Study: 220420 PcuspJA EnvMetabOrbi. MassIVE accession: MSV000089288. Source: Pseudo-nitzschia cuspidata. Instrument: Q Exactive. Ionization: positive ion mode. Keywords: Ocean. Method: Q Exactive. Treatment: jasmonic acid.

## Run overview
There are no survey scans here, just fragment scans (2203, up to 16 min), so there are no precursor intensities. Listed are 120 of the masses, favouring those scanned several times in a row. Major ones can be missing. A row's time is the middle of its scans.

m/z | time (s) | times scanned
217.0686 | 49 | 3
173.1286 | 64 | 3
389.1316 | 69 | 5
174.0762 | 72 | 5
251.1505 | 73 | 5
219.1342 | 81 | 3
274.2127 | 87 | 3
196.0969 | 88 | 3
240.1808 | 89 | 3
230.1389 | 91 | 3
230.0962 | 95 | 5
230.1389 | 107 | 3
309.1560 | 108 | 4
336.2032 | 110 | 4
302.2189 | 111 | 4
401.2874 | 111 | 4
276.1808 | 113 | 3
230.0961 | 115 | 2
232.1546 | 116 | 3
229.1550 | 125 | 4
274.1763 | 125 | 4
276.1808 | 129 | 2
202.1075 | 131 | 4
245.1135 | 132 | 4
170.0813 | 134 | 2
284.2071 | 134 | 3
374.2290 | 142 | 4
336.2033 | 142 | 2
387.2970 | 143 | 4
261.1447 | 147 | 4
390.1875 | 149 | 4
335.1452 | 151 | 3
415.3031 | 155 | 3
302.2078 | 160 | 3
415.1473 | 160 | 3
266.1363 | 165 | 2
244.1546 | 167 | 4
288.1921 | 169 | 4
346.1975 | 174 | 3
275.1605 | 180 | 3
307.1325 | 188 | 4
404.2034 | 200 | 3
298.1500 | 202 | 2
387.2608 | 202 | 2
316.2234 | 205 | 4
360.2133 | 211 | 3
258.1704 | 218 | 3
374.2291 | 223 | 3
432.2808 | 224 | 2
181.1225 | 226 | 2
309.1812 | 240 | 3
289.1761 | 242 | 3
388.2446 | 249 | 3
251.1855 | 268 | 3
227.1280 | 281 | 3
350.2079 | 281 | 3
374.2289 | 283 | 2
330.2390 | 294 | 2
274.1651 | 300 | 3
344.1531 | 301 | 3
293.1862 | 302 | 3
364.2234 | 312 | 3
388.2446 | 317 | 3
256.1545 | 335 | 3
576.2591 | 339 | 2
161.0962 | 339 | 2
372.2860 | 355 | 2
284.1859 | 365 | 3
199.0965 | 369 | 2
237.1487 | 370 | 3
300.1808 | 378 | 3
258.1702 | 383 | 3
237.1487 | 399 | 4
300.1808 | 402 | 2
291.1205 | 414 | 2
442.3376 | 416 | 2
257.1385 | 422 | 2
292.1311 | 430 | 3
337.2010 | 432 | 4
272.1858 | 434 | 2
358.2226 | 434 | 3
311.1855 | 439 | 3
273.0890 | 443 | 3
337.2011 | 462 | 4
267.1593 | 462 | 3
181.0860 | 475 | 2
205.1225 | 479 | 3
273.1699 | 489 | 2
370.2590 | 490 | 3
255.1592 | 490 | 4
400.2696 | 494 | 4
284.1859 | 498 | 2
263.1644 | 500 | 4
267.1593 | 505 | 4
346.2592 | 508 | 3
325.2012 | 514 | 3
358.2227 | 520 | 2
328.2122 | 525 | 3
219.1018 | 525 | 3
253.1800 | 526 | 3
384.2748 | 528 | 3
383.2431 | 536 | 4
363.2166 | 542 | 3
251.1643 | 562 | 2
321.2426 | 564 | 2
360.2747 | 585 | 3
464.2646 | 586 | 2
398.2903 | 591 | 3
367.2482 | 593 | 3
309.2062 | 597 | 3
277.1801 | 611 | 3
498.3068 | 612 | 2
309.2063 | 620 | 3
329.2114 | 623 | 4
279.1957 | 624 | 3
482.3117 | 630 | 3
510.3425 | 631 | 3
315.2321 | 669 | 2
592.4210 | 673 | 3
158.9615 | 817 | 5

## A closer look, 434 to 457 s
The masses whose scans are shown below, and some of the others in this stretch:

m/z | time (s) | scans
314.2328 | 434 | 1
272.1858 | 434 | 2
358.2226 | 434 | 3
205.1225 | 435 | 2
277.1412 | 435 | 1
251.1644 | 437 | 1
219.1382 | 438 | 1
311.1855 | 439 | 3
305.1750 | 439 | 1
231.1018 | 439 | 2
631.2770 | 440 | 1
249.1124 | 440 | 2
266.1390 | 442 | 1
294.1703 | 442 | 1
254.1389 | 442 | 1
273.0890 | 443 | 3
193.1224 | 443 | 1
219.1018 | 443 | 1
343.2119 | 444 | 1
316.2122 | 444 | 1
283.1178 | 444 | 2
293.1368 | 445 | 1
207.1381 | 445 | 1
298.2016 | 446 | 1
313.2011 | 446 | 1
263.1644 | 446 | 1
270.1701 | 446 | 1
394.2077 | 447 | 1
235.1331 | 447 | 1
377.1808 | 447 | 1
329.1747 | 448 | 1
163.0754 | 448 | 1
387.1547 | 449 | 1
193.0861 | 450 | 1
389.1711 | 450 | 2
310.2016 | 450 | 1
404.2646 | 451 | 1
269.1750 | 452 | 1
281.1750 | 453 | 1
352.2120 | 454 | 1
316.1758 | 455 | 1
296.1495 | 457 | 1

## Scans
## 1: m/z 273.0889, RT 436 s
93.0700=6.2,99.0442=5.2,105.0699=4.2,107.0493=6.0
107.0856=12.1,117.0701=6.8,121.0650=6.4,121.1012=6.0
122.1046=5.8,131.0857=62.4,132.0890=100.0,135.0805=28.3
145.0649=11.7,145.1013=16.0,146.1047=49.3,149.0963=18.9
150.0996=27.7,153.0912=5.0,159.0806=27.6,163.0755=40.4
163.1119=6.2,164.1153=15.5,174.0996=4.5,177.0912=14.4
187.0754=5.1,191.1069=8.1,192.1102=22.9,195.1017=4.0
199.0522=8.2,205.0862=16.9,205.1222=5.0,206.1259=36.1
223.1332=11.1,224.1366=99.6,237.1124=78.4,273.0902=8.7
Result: Tentative composition C13H18ClO4+. This scan alone may not settle the call. Some main peaks are unassigned, so the spectrum may be mixed.

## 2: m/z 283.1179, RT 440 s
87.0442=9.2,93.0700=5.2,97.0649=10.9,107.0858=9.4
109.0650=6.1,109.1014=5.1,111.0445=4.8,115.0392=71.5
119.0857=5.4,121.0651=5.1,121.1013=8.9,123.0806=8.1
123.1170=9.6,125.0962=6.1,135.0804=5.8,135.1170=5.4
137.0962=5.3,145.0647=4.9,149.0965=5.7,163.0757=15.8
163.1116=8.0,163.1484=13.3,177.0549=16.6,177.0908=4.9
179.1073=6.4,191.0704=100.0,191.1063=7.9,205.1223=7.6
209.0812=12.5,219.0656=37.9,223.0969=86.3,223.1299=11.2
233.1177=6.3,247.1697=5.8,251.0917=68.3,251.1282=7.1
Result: C14H19O6+; most likely C14H18O6 as [M+H]+. No structure assigned. Estimated probability 0.92.
Annotated peaks:
  87.0442 C4H7O2+
  93.0700 C7H9+
  97.0649 C6H9O+
  107.0858 C8H11+
  109.0650 C7H9O+
  109.1014 C8H13+
  111.0445 C6H7O2+
  115.0392 C5H7O3+
  119.0857 C9H11+
  121.0651 C8H9O+
  123.1170 C9H15+
  125.0962 C8H13O+
  135.0804 C9H11O+
  135.1170 C10H15+
  137.0962 C9H13O+
  145.0647 C10H9O+
  149.0965 C10H13O+
  163.0757 C10H11O2+
  163.1116 C11H15O+
  177.0549 C10H9O3+
  177.0908 C11H13O2+
  179.1073 C11H15O2+
  191.0704 C11H11O3+
  191.1063 C12H15O2+
  205.1223 C13H17O2+
  209.0812 C11H13O4+
  219.0656 C12H11O4+
  223.0969 C12H15O4+
  251.0917 C13H15O5+

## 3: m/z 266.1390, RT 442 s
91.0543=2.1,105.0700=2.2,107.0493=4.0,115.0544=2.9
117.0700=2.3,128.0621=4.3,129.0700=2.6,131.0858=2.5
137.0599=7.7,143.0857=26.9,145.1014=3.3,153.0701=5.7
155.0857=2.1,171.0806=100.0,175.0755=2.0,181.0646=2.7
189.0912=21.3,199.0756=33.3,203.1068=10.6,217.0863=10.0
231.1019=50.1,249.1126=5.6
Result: The ion is C14H20NO4+. Estimated probability 1.00.
Annotated peaks:
  107.0493 C7H7O+
  137.0599 C8H9O2+
  143.0857 C11H11+
  153.0701 C12H9+
  171.0806 C12H11O+
  189.0912 C12H13O2+
  199.0756 C13H11O2+
  203.1068 C13H15O2+
  217.0863 C13H13O3+
  231.1019 C14H15O3+
  249.1126 C14H17O4+

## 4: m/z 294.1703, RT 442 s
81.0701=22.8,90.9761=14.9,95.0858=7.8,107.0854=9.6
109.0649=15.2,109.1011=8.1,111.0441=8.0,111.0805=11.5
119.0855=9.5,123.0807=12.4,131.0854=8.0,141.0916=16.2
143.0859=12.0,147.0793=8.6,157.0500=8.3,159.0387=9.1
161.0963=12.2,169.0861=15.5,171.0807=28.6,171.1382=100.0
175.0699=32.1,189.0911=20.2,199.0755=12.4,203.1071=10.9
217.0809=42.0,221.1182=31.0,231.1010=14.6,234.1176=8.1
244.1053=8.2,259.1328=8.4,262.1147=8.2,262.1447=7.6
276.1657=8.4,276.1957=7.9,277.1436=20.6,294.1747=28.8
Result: Tentative composition C16H24NO4+. Estimated probability 0.83.
Annotated peaks:
  81.0701 C6H9+
  95.0858 C7H11+
  107.0854 C8H11+
  109.0649 C7H9O+
  109.1011 C8H13+
  111.0441 C6H7O2+
  111.0805 C7H11O+
  119.0855 C9H11+
  131.0854 C10H11+
  141.0916 C8H13O2+
  143.0859 C11H11+
  157.0500 C7H9O4+
  161.0963 C11H13O+
  169.0861 C9H13O3+
  171.1382 C10H19O2+
  189.0911 C12H13O2+
  199.0755 C13H11O2+
  203.1071 C13H15O2+
  221.1182 C13H17O3+
  231.1010 C14H15O3+
  259.1328 C16H19O3+
  262.1447 C15H20NO3+
  277.1436 C16H21O4+

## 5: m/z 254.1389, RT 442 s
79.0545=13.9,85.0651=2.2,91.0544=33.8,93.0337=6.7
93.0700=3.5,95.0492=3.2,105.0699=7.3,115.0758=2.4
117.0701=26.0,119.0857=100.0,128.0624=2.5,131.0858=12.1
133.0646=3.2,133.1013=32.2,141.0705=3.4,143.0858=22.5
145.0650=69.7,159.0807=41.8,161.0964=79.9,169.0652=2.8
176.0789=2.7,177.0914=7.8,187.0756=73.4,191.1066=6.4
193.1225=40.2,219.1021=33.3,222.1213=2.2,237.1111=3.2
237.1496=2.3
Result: The ion is C13H20NO4+. Estimated probability 0.98.
Annotated peaks:
  79.0545 C6H7+
  91.0544 C7H7+
  93.0337 C6H5O+
  105.0699 C8H9+
  117.0701 C9H9+
  119.0857 C9H11+
  131.0858 C10H11+
  143.0858 C11H11+
  145.0650 C10H9O+
  159.0807 C11H11O+
  161.0964 C11H13O+
  177.0914 C11H13O2+
  187.0756 C12H11O2+
  191.1066 C12H15O2+
  193.1225 C12H17O2+
  219.1021 C13H15O3+

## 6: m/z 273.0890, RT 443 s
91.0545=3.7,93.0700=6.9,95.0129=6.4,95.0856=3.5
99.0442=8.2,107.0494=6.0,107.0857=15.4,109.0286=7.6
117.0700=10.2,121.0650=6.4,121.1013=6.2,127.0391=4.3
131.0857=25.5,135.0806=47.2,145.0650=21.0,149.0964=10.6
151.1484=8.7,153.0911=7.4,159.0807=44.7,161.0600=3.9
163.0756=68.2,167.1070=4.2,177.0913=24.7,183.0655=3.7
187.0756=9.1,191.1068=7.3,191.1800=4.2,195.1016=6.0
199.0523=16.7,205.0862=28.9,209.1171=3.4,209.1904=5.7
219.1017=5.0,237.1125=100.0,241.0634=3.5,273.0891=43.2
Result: Tentative composition C14H18KO3+. Another ion of the same compound would help confirm this. Estimated probability 0.89.
Annotated peaks:
  93.0700 C7H9+
  95.0129 C5H3O2+
  99.0442 C5H7O2+
  107.0494 C7H7O+
  107.0857 C8H11+
  109.0286 C6H5O2+
  117.0700 C9H9+
  121.0650 C8H9O+
  127.0391 C6H7O3+
  131.0857 C10H11+
  135.0806 C9H11O+
  145.0650 C10H9O+
  149.0964 C10H13O+
  153.0911 C9H13O2+
  159.0807 C11H11O+
  163.0756 C10H11O2+
  167.1070 C10H15O2+
  177.0913 C11H13O2+
  187.0756 C12H11O2+
  191.1068 C12H15O2+
  195.1016 C11H15O3+
  199.0523 C11H12KO+
  205.0862 C12H13O3+
  219.1017 C13H15O3+
  273.0891 C14H18KO3+ (precursor)

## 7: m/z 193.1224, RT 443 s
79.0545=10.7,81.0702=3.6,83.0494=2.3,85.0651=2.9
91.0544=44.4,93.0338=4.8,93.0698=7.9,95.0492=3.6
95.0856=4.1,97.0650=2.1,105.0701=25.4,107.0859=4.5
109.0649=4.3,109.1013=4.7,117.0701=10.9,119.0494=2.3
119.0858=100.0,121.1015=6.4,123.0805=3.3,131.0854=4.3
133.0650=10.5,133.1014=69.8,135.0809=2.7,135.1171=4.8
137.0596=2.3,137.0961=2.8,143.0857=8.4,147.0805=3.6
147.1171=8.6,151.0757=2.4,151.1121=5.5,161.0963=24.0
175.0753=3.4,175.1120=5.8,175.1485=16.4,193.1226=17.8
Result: The ion is C12H17O2+. Estimated probability 1.00.
Annotated peaks:
  79.0545 C6H7+
  91.0544 C7H7+
  93.0338 C6H5O+
  93.0698 C7H9+
  95.0856 C7H11+
  105.0701 C8H9+
  107.0859 C8H11+
  109.0649 C7H9O+
  109.1013 C8H13+
  117.0701 C9H9+
  119.0858 C9H11+
  131.0854 C10H11+
  133.0650 C9H9O+
  135.1171 C10H15+
  143.0857 C11H11+
  147.1171 C11H15+
  151.1121 C10H15O+
  161.0963 C11H13O+
  175.1120 C12H15O+
  193.1226 C12H17O2+ (precursor)

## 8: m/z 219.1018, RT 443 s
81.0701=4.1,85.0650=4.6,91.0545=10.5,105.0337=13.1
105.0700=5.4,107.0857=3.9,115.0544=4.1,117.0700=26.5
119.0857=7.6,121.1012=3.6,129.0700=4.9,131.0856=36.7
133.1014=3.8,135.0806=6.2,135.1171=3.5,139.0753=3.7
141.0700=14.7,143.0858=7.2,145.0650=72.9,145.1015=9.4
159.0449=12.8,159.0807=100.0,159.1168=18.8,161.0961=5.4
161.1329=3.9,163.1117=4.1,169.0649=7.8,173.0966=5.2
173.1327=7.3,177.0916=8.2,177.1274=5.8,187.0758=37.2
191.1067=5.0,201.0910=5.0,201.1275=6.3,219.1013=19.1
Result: The ion is C13H15O3+. Estimated probability 1.00.
Annotated peaks:
  81.0701 C6H9+
  85.0650 C5H9O+
  91.0545 C7H7+
  105.0337 C7H5O+
  105.0700 C8H9+
  115.0544 C9H7+
  117.0700 C9H9+
  119.0857 C9H11+
  129.0700 C10H9+
  131.0856 C10H11+
  135.0806 C9H11O+
  141.0700 C11H9+
  143.0858 C11H11+
  145.0650 C10H9O+
  145.1015 C11H13+
  159.0449 C10H7O2+
  159.0807 C11H11O+
  161.0961 C11H13O+
  163.1117 C11H15O+
  169.0649 C12H9O+
  173.0966 C12H13O+
  177.0916 C11H13O2+
  187.0758 C12H11O2+
  191.1067 C12H15O2+
  201.0910 C13H13O2+
  219.1013 C13H15O3+ (precursor)

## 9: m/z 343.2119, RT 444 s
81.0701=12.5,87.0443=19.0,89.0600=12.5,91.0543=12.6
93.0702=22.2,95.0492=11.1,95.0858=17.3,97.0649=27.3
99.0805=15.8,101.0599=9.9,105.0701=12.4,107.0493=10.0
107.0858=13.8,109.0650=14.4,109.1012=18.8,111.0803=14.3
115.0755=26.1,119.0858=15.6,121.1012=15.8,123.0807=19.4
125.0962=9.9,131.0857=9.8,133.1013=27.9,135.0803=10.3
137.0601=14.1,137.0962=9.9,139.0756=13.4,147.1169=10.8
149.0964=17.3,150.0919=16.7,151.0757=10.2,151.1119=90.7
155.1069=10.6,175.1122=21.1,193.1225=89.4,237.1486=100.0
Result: C18H31O6+; most likely C18H30O6 as [M+H]+. No structure assigned. Estimated probability 0.96.
Annotated peaks:
  81.0701 C6H9+
  87.0443 C4H7O2+
  89.0600 C4H9O2+
  91.0543 C7H7+
  93.0702 C7H9+
  95.0492 C6H7O+
  95.0858 C7H11+
  97.0649 C6H9O+
  99.0805 C6H11O+
  101.0599 C5H9O2+
  105.0701 C8H9+
  107.0493 C7H7O+
  107.0858 C8H11+
  109.0650 C7H9O+
  109.1012 C8H13+
  111.0803 C7H11O+
  115.0755 C6H11O2+
  119.0858 C9H11+
  125.0962 C8H13O+
  131.0857 C10H11+
  135.0803 C9H11O+
  137.0601 C8H9O2+
  137.0962 C9H13O+
  139.0756 C8H11O2+
  147.1169 C11H15+
  149.0964 C10H13O+
  151.0757 C9H11O2+
  151.1119 C10H15O+
  155.1069 C9H15O2+
  175.1122 C12H15O+
  193.1225 C12H17O2+
  237.1486 C14H21O3+
Structure candidates for C18H30O6 [M+H]+, most likely first:
  CCC=CCC1C(=O)CCC1CC(=O)OCCOCCOCCO (in silico) (10%)
  something else (90%)

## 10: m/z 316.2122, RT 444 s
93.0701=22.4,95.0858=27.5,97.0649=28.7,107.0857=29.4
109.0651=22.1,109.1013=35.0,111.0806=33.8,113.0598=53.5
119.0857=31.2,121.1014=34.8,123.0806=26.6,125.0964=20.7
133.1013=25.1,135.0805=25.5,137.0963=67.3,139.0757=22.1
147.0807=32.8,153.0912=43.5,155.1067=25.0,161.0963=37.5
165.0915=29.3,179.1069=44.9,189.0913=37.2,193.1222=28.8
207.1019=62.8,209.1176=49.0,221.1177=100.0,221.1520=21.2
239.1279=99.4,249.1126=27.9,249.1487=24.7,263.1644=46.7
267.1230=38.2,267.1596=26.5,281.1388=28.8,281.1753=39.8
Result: C16H30NO5+; most likely C16H26O5 as [M+NH4]+. No structure assigned. This scan alone may not settle the call. Estimated probability 0.92.
Annotated peaks:
  93.0701 C7H9+
  95.0858 C7H11+
  97.0649 C6H9O+
  107.0857 C8H11+
  109.0651 C7H9O+
  109.1013 C8H13+
  111.0806 C7H11O+
  113.0598 C6H9O2+
  119.0857 C9H11+
  125.0964 C8H13O+
  135.0805 C9H11O+
  137.0963 C9H13O+
  139.0757 C8H11O2+
  147.0807 C10H11O+
  153.0912 C9H13O2+
  155.1067 C9H15O2+
  161.0963 C11H13O+
  165.0915 C10H13O2+
  221.1177 C13H17O3+
  239.1279 C13H19O4+
  249.1487 C15H21O3+
  263.1644 C16H23O3+
  267.1596 C15H23O4+
  281.1753 C16H25O4+

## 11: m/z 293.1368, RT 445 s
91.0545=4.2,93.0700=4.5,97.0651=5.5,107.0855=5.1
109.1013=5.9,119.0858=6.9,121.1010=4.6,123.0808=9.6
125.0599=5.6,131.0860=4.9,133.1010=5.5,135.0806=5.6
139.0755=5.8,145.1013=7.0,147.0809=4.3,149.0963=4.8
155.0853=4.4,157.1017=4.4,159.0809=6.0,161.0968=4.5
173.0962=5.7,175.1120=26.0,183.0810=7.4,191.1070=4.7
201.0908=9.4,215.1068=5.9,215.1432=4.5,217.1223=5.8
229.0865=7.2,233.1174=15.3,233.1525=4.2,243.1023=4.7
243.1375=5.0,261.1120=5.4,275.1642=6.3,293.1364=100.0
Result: Small ions: 157.1017 C12H13+, 155.0853 C12H11+, 149.0963 C10H13O+, 145.1013 C11H13+, 139.0755 C8H11O2+, 135.0806 C9H11O+, 131.0860 C10H11+, 125.0599 C7H9O2+, 119.0858 C9H11+, 109.1013 C8H13+, 107.0855 C8H11+, 97.0651 C6H9O+, 93.0700 C7H9+, 91.0545 C7H7+. Possible markers: 91.0545 (benzyl or tropylium). Formula: undetermined. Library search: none.

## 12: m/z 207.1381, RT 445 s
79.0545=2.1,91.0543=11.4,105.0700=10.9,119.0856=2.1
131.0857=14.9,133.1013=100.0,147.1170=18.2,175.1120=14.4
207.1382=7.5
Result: The ion is C13H19O2+. Estimated probability 1.00.
Annotated peaks:
  91.0543 C7H7+
  105.0700 C8H9+
  131.0857 C10H11+
  147.1170 C11H15+
  175.1120 C12H15O+
  207.1382 C13H19O2+ (precursor)

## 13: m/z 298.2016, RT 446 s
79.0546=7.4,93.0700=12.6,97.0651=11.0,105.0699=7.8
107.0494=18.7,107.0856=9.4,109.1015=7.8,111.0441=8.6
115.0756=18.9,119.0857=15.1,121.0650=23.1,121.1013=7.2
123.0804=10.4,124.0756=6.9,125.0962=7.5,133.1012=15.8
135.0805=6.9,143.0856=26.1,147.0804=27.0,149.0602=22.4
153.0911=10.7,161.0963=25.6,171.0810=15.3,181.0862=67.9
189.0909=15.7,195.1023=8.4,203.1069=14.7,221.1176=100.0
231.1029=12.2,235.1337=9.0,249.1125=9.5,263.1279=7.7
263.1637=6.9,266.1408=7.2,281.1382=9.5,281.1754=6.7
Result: C16H28NO4+; most likely C16H24O4 as [M+NH4]+. No structure assigned. Estimated probability 0.95.
Annotated peaks:
  79.0546 C6H7+
  93.0700 C7H9+
  97.0651 C6H9O+
  105.0699 C8H9+
  107.0494 C7H7O+
  107.0856 C8H11+
  109.1015 C8H13+
  111.0441 C6H7O2+
  115.0756 C6H11O2+
  119.0857 C9H11+
  121.0650 C8H9O+
  125.0962 C8H13O+
  135.0805 C9H11O+
  143.0856 C11H11+
  147.0804 C10H11O+
  149.0602 C9H9O2+
  153.0911 C9H13O2+
  161.0963 C11H13O+
  181.0862 C10H13O3+
  195.1023 C11H15O3+
  203.1069 C13H15O2+
  221.1176 C13H17O3+
  235.1337 C14H19O3+
  263.1637 C16H23O3+
  281.1754 C16H25O4+

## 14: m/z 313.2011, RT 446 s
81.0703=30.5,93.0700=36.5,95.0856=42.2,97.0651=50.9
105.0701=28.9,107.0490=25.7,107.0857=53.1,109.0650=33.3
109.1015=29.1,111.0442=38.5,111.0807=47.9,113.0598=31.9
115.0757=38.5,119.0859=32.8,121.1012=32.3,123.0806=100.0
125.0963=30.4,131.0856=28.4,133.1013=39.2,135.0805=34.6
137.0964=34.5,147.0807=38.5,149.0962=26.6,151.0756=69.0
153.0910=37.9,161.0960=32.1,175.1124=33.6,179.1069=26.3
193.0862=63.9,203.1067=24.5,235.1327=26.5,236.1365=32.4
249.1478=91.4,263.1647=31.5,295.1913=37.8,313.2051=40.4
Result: C17H29O5+; most likely C17H28O5 as [M+H]+. No structure assigned. Estimated probability 0.84.
Annotated peaks:
  81.0703 C6H9+
  93.0700 C7H9+
  95.0856 C7H11+
  97.0651 C6H9O+
  105.0701 C8H9+
  107.0490 C7H7O+
  107.0857 C8H11+
  109.0650 C7H9O+
  109.1015 C8H13+
  111.0442 C6H7O2+
  111.0807 C7H11O+
  113.0598 C6H9O2+
  115.0757 C6H11O2+
  119.0859 C9H11+
  125.0963 C8H13O+
  131.0856 C10H11+
  135.0805 C9H11O+
  137.0964 C9H13O+
  147.0807 C10H11O+
  149.0962 C10H13O+
  151.0756 C9H11O2+
  153.0910 C9H13O2+
  161.0960 C11H13O+
  179.1069 C11H15O2+
  235.1327 C14H19O3+
  263.1647 C16H23O3+
  295.1913 C17H27O4+
Structure candidates for C17H28O5 [M+H]+, most likely first:
  Arteether, CCOC1OC2OC3(C)CCC4C(C)CCC(C1C)C24OO3 (45%)
  Methynolide, CCC1OC(=O)C(C)C(O)C(C)CC(C)C(=O)C=CC1(C)O (5%)
  CCC=CC=CCCC1(OC)CCC(C(C)C(=O)OC)OO1 (5%)
  something else (45%)

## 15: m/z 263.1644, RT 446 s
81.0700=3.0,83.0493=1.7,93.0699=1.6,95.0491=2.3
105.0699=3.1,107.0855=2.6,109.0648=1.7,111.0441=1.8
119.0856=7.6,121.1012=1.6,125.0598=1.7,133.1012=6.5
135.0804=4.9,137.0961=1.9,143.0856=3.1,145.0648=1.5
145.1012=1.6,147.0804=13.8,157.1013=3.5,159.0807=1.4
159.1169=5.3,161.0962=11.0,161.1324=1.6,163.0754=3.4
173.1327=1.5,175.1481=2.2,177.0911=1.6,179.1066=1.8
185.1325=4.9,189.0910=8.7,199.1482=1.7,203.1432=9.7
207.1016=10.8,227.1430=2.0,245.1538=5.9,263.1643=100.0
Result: Comes out with scan 13, and the two masses fit one molecule, C16H24O4, as [M+NH4]+ there and [M+H-H2O]+ here. So this ion is probably C16H23O3+.
Annotated peaks:
  93.0699 C7H9+
  105.0699 C8H9+
  107.0855 C8H11+
  109.0648 C7H9O+
  119.0856 C9H11+
  137.0961 C9H13O+
  143.0856 C11H11+
  145.1012 C11H13+
  147.0804 C10H11O+
  157.1013 C12H13+
  159.1169 C12H15+
  161.0962 C11H13O+
  161.1324 C12H17+
  173.1327 C13H17+
  175.1481 C13H19+
  177.0911 C11H13O2+
  179.1066 C11H15O2+
  185.1325 C14H17+
  189.0910 C12H13O2+
  199.1482 C15H19+
  203.1432 C14H19O+
  207.1016 C12H15O3+
  227.1430 C16H19O+
  245.1538 C16H21O2+
  263.1643 C16H23O3+ (precursor)

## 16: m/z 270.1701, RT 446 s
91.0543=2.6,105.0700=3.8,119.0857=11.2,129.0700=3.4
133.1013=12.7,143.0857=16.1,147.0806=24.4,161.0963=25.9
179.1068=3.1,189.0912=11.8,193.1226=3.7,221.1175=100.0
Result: C14H24NO4+; most likely C14H20O4 as [M+NH4]+. No structure assigned. Estimated probability 0.97.
Annotated peaks:
  119.0857 C9H11+
  143.0857 C11H11+
  147.0806 C10H11O+
  161.0963 C11H13O+
  189.0912 C12H13O2+
  221.1175 C13H17O3+

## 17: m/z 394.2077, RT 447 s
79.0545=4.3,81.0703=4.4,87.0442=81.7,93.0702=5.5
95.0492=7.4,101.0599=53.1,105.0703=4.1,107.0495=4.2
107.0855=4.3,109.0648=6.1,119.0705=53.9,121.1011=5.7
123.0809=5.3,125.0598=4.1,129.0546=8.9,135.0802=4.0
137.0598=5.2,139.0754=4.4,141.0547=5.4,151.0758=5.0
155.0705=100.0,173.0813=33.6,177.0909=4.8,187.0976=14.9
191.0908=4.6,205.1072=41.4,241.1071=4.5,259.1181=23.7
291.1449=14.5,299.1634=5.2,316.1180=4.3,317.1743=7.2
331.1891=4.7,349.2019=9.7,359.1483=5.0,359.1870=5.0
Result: C17H32NO9+; most likely C17H28O9 as [M+NH4]+. No structure assigned. Estimated probability 0.97. Class: Carboxylic acids and derivatives.
Annotated peaks:
  79.0545 C6H7+
  81.0703 C6H9+
  87.0442 C4H7O2+
  93.0702 C7H9+
  95.0492 C6H7O+
  101.0599 C5H9O2+
  105.0703 C8H9+
  107.0495 C7H7O+
  107.0855 C8H11+
  109.0648 C7H9O+
  119.0705 C5H11O3+
  125.0598 C7H9O2+
  129.0546 C6H9O3+
  135.0802 C9H11O+
  137.0598 C8H9O2+
  139.0754 C8H11O2+
  141.0547 C7H9O3+
  151.0758 C9H11O2+
  155.0705 C8H11O3+
  173.0813 C8H13O4+
  177.0909 C11H13O2+
  187.0976 C9H15O4+
  191.0908 C8H15O5+
  205.1072 C9H17O5+
  259.1181 C12H19O6+
  291.1449 C13H23O7+

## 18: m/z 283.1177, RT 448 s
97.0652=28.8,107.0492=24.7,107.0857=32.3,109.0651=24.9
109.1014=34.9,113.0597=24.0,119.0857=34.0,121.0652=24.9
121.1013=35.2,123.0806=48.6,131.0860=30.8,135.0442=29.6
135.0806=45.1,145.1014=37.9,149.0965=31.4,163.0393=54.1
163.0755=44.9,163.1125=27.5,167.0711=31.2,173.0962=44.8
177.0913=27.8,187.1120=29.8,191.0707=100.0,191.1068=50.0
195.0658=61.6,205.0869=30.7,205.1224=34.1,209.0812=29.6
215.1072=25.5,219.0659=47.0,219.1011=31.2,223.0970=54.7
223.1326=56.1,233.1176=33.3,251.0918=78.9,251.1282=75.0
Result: C14H19O6+; most likely C14H18O6 as [M+H]+. No structure assigned. Estimated probability 0.92.
Annotated peaks:
  97.0652 C6H9O+
  107.0492 C7H7O+
  107.0857 C8H11+
  109.0651 C7H9O+
  109.1014 C8H13+
  113.0597 C6H9O2+
  119.0857 C9H11+
  121.0652 C8H9O+
  131.0860 C10H11+
  135.0442 C8H7O2+
  135.0806 C9H11O+
  145.1014 C11H13+
  149.0965 C10H13O+
  163.0393 C9H7O3+
  163.0755 C10H11O2+
  163.1125 C11H15O+
  167.0711 C9H11O3+
  173.0962 C12H13O+
  177.0913 C11H13O2+
  187.1120 C13H15O+
  191.0707 C11H11O3+
  191.1068 C12H15O2+
  195.0658 C10H11O4+
  205.0869 C12H13O3+
  205.1224 C13H17O2+
  209.0812 C11H13O4+
  219.0659 C12H11O4+
  219.1011 C13H15O3+
  223.0970 C12H15O4+
  251.0918 C13H15O5+

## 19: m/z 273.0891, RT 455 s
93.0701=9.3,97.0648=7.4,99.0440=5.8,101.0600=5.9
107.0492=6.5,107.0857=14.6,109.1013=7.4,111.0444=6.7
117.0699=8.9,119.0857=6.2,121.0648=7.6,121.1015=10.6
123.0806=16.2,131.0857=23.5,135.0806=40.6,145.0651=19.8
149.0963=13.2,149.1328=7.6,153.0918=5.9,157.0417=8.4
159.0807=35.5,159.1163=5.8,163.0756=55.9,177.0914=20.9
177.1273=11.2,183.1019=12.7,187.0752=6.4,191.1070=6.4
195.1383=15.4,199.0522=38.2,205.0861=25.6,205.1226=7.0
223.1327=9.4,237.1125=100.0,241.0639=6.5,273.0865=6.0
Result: C13H18ClO4+; most likely C13H17ClO4 as [M+H]+. No structure assigned. Estimated probability 0.80.
Annotated peaks:
  93.0701 C7H9+
  97.0648 C6H9O+
  99.0440 C5H7O2+
  101.0600 C5H9O2+
  107.0492 C7H7O+
  107.0857 C8H11+
  109.1013 C8H13+
  111.0444 C6H7O2+
  117.0699 C9H9+
  119.0857 C9H11+
  121.0648 C8H9O+
  131.0857 C10H11+
  135.0806 C9H11O+
  145.0651 C10H9O+
  149.0963 C10H13O+
  149.1328 C11H17+
  153.0918 C9H13O2+
  157.0417 C8H10ClO+
  159.0807 C11H11O+
  159.1163 C12H15+
  163.0756 C10H11O2+
  177.0914 C11H13O2+
  177.1273 C12H17O+
  183.1019 C10H15O3+
  187.0752 C12H11O2+
  191.1070 C12H15O2+
  199.0522 C10H12ClO2+
  205.0861 C12H13O3+
  205.1226 C13H17O2+
  237.1125 C13H17O4+
  273.0865 C13H18ClO4+ (precursor)

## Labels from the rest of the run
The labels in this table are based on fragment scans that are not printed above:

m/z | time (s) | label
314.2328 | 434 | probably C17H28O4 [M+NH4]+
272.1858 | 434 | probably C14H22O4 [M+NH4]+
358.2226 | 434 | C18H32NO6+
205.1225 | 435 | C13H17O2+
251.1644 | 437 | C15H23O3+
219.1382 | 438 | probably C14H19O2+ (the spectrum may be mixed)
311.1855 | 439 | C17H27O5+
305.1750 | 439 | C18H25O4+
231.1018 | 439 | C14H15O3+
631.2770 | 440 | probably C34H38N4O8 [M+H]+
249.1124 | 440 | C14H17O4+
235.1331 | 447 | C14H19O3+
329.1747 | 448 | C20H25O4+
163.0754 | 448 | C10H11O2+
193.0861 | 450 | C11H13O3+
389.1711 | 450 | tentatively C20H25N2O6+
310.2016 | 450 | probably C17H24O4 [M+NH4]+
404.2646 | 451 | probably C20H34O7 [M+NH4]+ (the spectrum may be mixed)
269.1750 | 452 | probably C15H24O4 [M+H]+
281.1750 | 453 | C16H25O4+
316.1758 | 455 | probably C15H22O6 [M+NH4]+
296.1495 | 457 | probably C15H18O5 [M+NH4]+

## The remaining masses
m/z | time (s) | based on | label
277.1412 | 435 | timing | probably [M+Na]+ of the molecule that gives 272.1858 (C14H22O4)
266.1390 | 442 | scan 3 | C14H20NO4+
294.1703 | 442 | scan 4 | tentatively C16H24NO4+
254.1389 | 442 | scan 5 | C13H20NO4+
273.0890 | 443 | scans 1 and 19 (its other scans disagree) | probably C13H17ClO4 [M+H]+
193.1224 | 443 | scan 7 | C12H17O2+
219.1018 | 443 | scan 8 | C13H15O3+
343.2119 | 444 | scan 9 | probably C18H30O6 [M+H]+
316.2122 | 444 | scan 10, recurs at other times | probably C16H26O5 [M+NH4]+ (perhaps background, or a peak's tail)
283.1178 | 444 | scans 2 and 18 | probably C14H18O6 [M+H]+
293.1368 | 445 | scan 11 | unknown
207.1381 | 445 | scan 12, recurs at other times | C13H19O2+ (perhaps background, or a peak's tail)
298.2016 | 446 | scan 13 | probably C16H24O4 [M+NH4]+
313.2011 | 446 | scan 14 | probably C17H28O5 [M+H]+
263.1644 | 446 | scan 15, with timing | probably [M+H-H2O]+ of the molecule that gives 298.2016 (C16H24O4)
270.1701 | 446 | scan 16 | probably C14H20O4 [M+NH4]+
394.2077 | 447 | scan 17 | probably C17H28O9 [M+NH4]+
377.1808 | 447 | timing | probably [M+H]+ of the molecule that gives 394.2077 (C17H28O9)
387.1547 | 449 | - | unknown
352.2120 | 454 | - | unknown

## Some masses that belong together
- At 434 s, 2 masses probably come from one molecule, C14H22O4: 272.1858 [M+NH4]+ and 277.1412 [M+Na]+.
- At 446 s, 2 masses probably come from one molecule, C16H24O4: 298.2016 [M+NH4]+ and 263.1644 [M+H-H2O]+.
- At 447 s, 2 masses probably come from one molecule, C17H28O9: 394.2077 [M+NH4]+ and 377.1808 [M+H]+.